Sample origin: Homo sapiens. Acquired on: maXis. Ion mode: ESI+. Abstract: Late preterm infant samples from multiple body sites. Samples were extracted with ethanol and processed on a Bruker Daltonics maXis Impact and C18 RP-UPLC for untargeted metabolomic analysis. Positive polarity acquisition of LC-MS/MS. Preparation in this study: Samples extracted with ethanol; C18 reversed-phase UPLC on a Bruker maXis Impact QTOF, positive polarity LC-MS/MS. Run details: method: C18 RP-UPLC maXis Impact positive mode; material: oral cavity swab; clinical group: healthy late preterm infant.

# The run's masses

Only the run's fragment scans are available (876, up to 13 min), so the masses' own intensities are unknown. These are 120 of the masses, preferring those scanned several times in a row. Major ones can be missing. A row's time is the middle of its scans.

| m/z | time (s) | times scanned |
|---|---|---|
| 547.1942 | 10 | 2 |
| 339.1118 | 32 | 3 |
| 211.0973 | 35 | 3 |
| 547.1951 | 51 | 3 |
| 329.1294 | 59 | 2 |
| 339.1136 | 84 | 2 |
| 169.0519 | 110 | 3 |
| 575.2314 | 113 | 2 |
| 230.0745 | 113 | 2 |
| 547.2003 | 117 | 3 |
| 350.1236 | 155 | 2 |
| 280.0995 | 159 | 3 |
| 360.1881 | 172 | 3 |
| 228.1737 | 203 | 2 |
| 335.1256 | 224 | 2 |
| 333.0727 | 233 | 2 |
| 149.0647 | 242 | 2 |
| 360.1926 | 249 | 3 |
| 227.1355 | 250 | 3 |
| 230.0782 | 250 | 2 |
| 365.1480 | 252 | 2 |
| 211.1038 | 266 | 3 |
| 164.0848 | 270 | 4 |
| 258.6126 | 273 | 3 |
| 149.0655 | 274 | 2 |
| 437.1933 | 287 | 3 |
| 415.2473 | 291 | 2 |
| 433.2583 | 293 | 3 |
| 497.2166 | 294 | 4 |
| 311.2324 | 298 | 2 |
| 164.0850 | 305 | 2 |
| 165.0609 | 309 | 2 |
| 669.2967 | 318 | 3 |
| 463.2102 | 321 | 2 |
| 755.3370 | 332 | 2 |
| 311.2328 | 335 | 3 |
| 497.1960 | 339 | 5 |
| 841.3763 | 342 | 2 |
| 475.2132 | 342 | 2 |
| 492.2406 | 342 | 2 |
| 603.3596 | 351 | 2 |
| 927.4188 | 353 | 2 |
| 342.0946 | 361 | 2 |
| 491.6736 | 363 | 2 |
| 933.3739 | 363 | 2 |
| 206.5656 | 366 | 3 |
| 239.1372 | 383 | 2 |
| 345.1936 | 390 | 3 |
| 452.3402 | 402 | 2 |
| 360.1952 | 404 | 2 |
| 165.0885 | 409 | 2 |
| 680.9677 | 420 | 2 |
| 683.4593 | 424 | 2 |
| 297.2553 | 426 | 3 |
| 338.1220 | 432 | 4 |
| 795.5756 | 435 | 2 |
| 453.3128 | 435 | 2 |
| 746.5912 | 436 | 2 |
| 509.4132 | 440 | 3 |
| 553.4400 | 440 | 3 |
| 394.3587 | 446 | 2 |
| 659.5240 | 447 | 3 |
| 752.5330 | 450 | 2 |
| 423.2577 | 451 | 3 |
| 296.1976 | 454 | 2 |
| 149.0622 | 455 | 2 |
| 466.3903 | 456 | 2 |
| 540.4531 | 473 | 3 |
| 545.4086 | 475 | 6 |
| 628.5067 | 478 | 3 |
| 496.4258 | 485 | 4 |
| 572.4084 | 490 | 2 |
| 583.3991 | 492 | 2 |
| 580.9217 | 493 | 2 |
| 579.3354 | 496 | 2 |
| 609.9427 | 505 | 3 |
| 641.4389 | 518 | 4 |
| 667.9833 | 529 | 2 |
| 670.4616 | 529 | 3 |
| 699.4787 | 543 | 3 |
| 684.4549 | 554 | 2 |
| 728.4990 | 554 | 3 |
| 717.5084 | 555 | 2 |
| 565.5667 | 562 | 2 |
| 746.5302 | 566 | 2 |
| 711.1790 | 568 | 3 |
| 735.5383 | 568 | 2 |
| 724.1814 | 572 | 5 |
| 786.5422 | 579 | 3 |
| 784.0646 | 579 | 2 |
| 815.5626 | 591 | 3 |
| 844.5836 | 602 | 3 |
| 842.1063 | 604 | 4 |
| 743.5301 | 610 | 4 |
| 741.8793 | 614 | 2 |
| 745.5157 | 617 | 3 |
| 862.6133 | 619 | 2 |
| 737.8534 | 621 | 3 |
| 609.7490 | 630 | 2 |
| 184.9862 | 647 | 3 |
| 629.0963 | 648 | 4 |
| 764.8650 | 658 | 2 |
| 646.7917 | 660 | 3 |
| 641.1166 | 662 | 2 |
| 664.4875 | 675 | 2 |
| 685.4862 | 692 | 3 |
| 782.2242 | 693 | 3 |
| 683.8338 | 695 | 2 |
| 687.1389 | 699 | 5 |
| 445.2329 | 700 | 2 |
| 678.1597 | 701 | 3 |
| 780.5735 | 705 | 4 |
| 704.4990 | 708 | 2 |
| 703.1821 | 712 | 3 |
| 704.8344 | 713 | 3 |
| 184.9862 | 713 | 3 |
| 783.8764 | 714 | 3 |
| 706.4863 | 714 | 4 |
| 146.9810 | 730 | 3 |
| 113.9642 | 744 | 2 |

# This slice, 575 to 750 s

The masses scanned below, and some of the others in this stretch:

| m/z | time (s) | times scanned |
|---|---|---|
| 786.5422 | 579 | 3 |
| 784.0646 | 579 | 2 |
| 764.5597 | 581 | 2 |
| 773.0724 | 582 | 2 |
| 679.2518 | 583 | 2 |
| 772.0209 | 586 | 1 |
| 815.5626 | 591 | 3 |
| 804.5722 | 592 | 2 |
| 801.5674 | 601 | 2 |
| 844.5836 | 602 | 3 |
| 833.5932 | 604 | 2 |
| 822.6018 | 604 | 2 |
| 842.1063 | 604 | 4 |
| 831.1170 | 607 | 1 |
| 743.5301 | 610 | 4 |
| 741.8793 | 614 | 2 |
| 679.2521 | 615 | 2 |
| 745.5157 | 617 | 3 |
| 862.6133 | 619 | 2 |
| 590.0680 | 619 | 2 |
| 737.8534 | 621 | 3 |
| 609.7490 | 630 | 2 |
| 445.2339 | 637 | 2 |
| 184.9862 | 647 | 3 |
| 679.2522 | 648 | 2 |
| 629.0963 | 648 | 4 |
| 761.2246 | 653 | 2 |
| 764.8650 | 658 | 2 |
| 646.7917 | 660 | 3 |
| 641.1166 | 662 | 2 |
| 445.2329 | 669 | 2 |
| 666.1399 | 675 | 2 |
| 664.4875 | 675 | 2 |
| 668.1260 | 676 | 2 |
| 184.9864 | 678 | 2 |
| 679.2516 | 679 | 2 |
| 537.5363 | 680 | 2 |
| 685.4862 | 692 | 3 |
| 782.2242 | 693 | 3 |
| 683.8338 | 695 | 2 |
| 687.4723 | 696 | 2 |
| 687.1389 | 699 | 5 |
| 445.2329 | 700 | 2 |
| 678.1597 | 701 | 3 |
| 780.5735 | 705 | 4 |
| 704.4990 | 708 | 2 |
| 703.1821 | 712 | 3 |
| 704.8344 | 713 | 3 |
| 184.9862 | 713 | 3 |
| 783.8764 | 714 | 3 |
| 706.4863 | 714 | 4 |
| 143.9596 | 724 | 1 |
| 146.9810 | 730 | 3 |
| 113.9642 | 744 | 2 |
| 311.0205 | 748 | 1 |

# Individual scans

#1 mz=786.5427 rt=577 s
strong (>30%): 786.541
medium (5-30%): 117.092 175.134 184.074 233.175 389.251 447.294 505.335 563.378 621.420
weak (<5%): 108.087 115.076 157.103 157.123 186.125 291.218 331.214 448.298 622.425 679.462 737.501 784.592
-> Best ion formula, uncertain: C44H78NNaO7P+. This ion alone may not settle the call. (p = 0.79).
Peaks: 786.541: C44H78NNaO7P+ (precursor); 233.175: C12H25O4+; 186.125: C11H17NNa+; 175.134: C9H19O3+; 157.123: C9H17O2+; 157.103: C12H13+; 117.092: C6H13O2+; 115.076: C6H11O2+

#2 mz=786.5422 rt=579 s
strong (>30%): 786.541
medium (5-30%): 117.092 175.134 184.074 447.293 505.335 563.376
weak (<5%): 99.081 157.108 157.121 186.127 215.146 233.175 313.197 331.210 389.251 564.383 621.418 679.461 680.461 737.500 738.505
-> Best ion formula, uncertain: C44H78NNaO7P+. This ion alone may not settle the call. (p = 0.79).
Peaks: 786.541: C44H78NNaO7P+ (precursor); 233.175: C12H25O4+; 215.146: C15H19O+; 175.134: C9H19O3+; 157.121: C9H17O2+; 117.092: C6H13O2+; 99.081: C6H11O+

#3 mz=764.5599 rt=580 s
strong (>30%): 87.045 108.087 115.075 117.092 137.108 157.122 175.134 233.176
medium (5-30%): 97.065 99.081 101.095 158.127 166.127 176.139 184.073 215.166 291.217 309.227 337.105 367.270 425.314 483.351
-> Likely the lipid PC O-36:6 (C44H78NO7P, [M+H]+). A better scan would help confirm this. (p = 0.74).
Peaks: 233.176: C12H25O4+; 215.166: C12H23O3+; 184.073: C5H15NO4P+; 175.134: C9H19O3+; 157.122: C9H17O2+; 117.092: C6H13O2+; 115.075: C6H11O2+; 101.095: C6H13O+; 99.081: C6H11O+; 97.065: C6H9O+; 87.045: C4H7O2+

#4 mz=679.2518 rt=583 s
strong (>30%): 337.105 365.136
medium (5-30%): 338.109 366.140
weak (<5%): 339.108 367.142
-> Candidate ion formulas, none certain: C40H39O10+, score 0.13. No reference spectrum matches.

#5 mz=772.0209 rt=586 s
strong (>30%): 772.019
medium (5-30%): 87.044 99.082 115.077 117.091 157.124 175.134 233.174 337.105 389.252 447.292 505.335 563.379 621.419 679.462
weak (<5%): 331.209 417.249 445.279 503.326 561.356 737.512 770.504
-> By mass alone: 157.124 C9H17O2+, 87.044 C4H7O2+. Formula: undetermined. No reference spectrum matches.

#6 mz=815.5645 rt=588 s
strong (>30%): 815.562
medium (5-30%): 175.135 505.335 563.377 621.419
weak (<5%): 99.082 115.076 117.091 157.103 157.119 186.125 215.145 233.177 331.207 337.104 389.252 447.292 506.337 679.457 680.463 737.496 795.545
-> Best ion formula, uncertain: C46H81NaO8P+. This ion alone may not settle the call. (p = 0.72).
Peaks: 815.562: C46H81NaO8P+ (precursor); 233.177: C12H25O4+; 215.145: C15H19O+; 175.135: C9H19O3+; 157.103: C12H13+; 117.091: C6H13O2+; 115.076: C6H11O2+; 99.082: C6H11O+

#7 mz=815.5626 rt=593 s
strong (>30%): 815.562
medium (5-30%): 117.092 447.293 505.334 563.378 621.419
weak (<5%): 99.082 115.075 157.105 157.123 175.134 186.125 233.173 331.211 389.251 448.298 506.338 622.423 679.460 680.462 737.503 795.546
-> Best ion formula, uncertain: C46H81NaO8P+. This ion alone may not settle the call.

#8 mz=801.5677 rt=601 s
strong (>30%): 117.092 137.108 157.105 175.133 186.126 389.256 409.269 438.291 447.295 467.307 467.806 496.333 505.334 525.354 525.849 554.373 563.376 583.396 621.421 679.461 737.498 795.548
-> By mass alone: 137.108 C8H13N2+. Formula: undetermined. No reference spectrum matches.

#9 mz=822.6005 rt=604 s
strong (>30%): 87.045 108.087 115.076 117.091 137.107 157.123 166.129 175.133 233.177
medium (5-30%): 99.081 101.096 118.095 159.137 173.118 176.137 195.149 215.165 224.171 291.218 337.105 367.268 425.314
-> By mass alone: 87.045 C4H7O2+. Formula: undetermined. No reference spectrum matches.

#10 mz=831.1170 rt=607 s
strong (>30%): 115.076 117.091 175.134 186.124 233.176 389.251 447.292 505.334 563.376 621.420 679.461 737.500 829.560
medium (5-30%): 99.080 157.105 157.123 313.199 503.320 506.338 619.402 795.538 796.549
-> Formula: undetermined. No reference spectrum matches.

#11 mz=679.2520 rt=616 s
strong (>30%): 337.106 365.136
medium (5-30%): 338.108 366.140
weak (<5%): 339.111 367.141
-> Candidate ion formulas, none certain: C40H39O10+, score 0.15. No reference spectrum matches.

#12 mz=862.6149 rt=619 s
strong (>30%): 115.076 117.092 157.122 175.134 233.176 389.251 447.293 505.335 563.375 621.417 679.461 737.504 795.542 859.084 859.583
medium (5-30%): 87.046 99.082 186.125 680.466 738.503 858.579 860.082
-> By mass alone: 87.046 C4H7O2+. Formula: undetermined. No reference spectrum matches.

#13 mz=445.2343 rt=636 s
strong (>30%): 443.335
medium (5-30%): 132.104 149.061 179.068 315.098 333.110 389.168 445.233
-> Best ion formula, uncertain: C20H39NaO7P+. Much of the strong signal is not assigned to this ion.

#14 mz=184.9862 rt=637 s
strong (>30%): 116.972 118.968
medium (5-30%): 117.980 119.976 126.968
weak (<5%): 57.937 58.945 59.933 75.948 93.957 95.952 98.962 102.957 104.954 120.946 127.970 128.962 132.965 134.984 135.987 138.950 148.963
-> Reads as inorganic or metal-containing ion. (p = 0.80)

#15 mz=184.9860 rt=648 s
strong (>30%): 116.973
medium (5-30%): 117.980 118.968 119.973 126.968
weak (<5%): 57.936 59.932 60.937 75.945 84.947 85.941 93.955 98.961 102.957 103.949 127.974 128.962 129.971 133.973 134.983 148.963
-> Reads as inorganic or metal-containing ion. (p = 0.80)

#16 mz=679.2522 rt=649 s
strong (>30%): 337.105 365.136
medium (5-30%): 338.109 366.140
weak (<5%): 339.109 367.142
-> Candidate ion formulas, none certain: C40H39O10+, score 0.12. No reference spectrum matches.

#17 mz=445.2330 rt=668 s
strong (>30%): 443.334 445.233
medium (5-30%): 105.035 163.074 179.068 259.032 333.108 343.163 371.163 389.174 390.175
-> Best ion formula, uncertain: C20H39NaO7P+.

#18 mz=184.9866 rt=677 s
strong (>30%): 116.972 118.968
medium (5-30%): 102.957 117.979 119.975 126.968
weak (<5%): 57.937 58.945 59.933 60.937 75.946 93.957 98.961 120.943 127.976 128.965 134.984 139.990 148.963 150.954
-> Reads as inorganic or metal-containing ion. (p = 0.80)

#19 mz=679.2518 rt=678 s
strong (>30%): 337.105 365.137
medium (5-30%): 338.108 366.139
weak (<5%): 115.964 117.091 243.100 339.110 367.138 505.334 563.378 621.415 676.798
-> Candidate ion formulas, none certain: C40H39O10+, score 0.21. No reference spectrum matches.

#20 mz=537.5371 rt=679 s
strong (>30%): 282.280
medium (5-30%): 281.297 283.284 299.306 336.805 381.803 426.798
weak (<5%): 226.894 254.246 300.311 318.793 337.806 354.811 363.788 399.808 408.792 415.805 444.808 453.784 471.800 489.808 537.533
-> Tentatively N-[2-(hexadecanoylamino)ethyl]hexadecanamide, CCCCCCCCCCCCCCCC(=O)NCCNC(=O)CCCCCCCCCCCCCCC or a related isomer (C34H68N2O2, [M+H]+). (p = 0.66). Class: Fatty Acyls.
Peaks: 537.533: C34H69N2O2+ (precursor); 299.306: C18H39N2O+; 282.280: C18H36NO+; 281.297: C18H37N2+

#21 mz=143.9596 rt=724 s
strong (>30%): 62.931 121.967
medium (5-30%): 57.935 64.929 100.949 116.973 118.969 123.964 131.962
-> Reads as inorganic or metal-containing ion. (p = 0.80)

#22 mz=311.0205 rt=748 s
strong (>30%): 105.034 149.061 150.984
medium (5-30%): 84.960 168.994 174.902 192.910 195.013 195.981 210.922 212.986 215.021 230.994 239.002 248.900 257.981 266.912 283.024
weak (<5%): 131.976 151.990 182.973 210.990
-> Candidate ion formulas, none certain: C11H12NaO7S+, score 0.16. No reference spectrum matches.

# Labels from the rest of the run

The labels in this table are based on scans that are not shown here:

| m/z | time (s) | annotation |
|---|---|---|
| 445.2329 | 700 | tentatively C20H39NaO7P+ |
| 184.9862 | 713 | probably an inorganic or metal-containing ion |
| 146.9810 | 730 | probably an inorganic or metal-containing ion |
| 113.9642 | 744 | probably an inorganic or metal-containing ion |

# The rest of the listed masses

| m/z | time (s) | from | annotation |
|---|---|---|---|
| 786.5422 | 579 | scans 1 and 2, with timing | probably [M+Na]+ of the molecule that gives 764.5597 (likely PC O-36:6) |
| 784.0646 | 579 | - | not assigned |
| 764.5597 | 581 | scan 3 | likely PC O-36:6, C44H78NO7P [M+H]+ |
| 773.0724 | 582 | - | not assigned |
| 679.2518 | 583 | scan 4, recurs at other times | not assigned (perhaps background, or a peak's tail) |
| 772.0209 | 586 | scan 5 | not assigned |
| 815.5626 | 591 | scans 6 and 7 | tentatively C46H81NaO8P+ |
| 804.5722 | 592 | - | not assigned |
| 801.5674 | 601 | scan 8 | not assigned |
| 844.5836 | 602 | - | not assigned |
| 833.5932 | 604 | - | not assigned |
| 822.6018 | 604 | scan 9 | not assigned |
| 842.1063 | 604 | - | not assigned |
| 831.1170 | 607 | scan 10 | not assigned |
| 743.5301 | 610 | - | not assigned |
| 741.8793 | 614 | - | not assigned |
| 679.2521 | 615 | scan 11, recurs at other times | not assigned (perhaps background, or a peak's tail) |
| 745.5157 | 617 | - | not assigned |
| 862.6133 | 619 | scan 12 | not assigned |
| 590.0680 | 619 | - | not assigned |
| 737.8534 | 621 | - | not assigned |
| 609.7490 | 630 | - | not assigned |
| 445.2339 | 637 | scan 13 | tentatively C20H39NaO7P+ (the spectrum may be mixed) |
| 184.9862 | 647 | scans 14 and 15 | probably an inorganic or metal-containing ion |
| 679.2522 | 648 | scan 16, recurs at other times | not assigned (perhaps background, or a peak's tail) |
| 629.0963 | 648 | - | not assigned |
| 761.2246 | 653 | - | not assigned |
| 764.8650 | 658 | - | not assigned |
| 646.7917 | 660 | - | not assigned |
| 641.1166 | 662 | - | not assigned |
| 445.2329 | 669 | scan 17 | tentatively C20H39NaO7P+ |
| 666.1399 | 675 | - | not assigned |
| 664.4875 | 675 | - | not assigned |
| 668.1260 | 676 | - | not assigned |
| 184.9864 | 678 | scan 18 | probably an inorganic or metal-containing ion |
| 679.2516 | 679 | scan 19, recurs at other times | not assigned (perhaps background, or a peak's tail) |
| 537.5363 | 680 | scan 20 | tentatively N-[2-(hexadecanoylamino)ethyl]hexadecanamide or an isomer, C34H68N2O2 [M+H]+, usually a lab contaminant |
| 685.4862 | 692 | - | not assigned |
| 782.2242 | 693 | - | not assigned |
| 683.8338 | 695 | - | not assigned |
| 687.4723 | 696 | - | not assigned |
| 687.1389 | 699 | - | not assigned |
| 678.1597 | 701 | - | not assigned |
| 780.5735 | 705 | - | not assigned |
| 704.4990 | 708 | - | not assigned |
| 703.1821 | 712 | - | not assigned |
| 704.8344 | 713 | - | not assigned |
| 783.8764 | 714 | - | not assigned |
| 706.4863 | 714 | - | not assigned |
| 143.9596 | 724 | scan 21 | probably an inorganic or metal-containing ion |
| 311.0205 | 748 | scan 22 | not assigned |

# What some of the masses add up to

- At 581 s, 2 masses probably come from one molecule, likely PC O-36:6 (C44H78NO7P): 764.5597 [M+H]+ and 786.5422 [M+Na]+.